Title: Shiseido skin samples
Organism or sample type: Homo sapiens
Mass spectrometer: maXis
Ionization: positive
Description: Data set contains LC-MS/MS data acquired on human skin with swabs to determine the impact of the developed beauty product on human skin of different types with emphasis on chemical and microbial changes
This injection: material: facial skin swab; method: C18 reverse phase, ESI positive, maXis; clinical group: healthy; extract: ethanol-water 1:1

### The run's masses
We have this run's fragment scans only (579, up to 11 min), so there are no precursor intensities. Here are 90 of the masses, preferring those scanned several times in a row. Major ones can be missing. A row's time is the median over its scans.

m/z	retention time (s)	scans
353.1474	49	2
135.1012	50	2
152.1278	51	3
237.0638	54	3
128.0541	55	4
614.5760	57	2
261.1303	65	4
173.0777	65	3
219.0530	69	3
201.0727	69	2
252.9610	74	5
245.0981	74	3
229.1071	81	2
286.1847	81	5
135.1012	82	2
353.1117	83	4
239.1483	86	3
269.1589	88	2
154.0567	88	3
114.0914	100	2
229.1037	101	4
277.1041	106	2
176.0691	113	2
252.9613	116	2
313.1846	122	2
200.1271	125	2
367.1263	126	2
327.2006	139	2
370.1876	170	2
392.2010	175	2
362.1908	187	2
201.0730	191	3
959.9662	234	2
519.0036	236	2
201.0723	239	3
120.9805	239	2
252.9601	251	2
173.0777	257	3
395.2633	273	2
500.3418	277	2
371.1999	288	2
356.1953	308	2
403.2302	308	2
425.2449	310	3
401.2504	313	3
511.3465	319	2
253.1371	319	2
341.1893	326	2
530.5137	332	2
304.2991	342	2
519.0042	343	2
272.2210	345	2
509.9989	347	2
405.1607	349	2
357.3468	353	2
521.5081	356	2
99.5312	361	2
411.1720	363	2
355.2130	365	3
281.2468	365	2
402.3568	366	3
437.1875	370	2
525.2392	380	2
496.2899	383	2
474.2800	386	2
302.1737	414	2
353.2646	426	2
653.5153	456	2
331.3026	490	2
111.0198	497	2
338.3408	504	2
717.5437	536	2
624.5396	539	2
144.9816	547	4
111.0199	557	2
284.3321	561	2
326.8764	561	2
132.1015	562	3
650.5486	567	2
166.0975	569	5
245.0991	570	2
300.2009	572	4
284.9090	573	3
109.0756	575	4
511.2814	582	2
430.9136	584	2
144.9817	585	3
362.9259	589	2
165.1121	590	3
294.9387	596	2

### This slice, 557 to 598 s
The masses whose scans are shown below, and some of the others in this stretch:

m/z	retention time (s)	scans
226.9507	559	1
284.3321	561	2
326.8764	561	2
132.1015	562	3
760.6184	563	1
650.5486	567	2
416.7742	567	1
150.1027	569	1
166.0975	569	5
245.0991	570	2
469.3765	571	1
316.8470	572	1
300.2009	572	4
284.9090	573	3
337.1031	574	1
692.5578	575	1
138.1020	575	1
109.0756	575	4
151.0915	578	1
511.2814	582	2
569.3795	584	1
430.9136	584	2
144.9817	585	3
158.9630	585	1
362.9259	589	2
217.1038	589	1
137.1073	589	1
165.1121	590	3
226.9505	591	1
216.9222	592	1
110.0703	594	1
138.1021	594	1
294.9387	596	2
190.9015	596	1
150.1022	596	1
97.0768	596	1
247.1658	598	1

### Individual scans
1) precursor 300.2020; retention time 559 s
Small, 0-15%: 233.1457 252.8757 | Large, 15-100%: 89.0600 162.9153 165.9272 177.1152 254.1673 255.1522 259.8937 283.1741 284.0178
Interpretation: Ion formula C12H30NO7+; adduct and structure open. This scan alone may not settle the call. Much of the strong signal is not assigned to this ion.

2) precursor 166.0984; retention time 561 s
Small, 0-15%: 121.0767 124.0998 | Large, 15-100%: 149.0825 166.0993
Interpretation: Ion C8H12N3O+, likely [M+H]+ of C8H11N3O; structure open. This scan alone may not settle the call.
Peak assignments: 166.0993 = precursor | 121.0767 = C7H9N2+

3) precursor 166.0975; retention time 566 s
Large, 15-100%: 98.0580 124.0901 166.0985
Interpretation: Ion formula C8H12N3O+; adduct and structure open. This scan alone may not settle the call.

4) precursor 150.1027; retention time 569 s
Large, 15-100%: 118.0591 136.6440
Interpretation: Ion formula probably C8H12N3+. This scan alone may not settle the call.

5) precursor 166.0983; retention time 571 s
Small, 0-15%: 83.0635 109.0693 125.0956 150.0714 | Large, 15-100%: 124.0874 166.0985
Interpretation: Ion C8H12N3O+, likely [M+H]+ of C8H11N3O; structure open. This scan alone may not settle the call.
Peak assignments: 166.0985 = precursor | 124.0874 = C6H10N3+

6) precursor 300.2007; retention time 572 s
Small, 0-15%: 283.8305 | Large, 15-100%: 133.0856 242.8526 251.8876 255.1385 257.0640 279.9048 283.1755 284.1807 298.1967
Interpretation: Likely Hexaethylene glycol, OCCOCCOCCOCCOCCOCCO (C12H26O7, [M+NH4]+). This scan alone may not settle the call.
Possible structures for C12H26O7 [M+NH4]+ (probability): 0.74 Hexaethylene glycol, OCCOCCOCCOCCOCCOCCO | 0.26 something else
Peak assignments: 283.1755 = C12H27O7+ | 133.0856 = C6H13O3+ (*CCOCCOCCO)

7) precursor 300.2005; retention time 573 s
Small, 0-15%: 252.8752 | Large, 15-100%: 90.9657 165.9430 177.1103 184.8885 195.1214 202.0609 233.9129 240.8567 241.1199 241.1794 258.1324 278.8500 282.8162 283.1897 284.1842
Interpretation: Ion formula probably C12H30NO7+. This scan alone may not settle the call. Much of the strong signal is not assigned to this ion.

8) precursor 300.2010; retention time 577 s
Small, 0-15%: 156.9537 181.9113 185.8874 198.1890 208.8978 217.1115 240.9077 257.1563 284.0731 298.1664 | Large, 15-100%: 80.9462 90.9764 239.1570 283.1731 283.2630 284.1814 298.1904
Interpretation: Ion formula C12H30NO7+; adduct and structure open. This scan alone may not settle the call.

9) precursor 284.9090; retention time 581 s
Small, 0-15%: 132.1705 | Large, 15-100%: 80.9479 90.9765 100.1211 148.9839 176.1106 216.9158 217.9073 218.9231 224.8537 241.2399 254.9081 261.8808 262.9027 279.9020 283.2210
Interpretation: Reads as inorganic or metal-containing ion. This scan alone may not settle the call.

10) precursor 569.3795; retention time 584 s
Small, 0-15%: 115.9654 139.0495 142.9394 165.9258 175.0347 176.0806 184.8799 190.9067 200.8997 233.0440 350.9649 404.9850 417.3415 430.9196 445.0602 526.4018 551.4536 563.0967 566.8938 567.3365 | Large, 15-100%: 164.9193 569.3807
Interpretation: Ion formula probably C33H54NaO6+. Another ion of the same compound would help confirm this.

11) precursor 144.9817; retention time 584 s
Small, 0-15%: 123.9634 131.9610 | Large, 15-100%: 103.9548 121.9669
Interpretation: Reads as inorganic or metal-containing ion.

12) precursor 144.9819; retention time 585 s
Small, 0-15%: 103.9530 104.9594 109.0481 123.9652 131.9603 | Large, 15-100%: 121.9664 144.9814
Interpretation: Reads as inorganic or metal-containing ion.

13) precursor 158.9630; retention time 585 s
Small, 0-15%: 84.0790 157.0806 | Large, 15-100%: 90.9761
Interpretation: Reads as salt cluster ion. This scan alone may not settle the call.

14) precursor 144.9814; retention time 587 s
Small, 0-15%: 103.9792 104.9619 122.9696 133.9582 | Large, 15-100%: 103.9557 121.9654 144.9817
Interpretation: Reads as inorganic or metal-containing ion.

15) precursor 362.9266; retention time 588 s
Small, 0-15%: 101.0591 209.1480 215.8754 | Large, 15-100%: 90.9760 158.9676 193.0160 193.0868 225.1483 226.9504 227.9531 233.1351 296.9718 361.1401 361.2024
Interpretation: Reads as salt cluster ion.

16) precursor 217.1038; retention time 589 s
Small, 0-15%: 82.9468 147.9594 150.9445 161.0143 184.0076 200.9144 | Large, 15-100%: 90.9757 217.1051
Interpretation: Reads as inorganic or metal-containing ion. This scan alone may not settle the call.

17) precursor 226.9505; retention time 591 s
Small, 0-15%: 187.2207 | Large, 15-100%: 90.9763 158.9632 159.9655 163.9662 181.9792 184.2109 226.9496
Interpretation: Reads as salt cluster ion.

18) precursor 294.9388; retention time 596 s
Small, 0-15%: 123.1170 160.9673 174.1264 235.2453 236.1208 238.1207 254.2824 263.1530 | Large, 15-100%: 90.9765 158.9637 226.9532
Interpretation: Reads as salt cluster ion.

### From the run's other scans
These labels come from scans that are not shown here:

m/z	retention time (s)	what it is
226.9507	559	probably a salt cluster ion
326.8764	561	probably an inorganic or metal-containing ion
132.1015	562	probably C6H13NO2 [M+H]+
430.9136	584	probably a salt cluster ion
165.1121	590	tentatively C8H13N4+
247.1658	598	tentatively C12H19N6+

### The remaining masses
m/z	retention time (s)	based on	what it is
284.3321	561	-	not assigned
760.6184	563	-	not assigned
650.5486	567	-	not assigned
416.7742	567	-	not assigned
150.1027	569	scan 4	tentatively C8H12N3+
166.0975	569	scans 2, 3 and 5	probably C8H11N3O [M+H]+
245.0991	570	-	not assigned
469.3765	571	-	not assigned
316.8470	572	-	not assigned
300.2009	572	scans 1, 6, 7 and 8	likely Hexaethylene glycol, C12H26O7 [M+NH4]+, usually a lab contaminant
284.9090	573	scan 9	probably an inorganic or metal-containing ion
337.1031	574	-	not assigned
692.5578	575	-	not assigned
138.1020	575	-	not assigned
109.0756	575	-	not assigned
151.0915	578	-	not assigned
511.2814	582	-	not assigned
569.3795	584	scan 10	tentatively C33H54NaO6+
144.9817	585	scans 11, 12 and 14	probably an inorganic or metal-containing ion
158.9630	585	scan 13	probably a salt cluster ion
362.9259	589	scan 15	probably a salt cluster ion
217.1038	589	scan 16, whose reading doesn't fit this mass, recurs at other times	not assigned (perhaps background, or a peak's tail)
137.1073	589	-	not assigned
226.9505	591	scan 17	probably a salt cluster ion
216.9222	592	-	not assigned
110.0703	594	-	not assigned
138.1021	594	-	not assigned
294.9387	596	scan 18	probably a salt cluster ion
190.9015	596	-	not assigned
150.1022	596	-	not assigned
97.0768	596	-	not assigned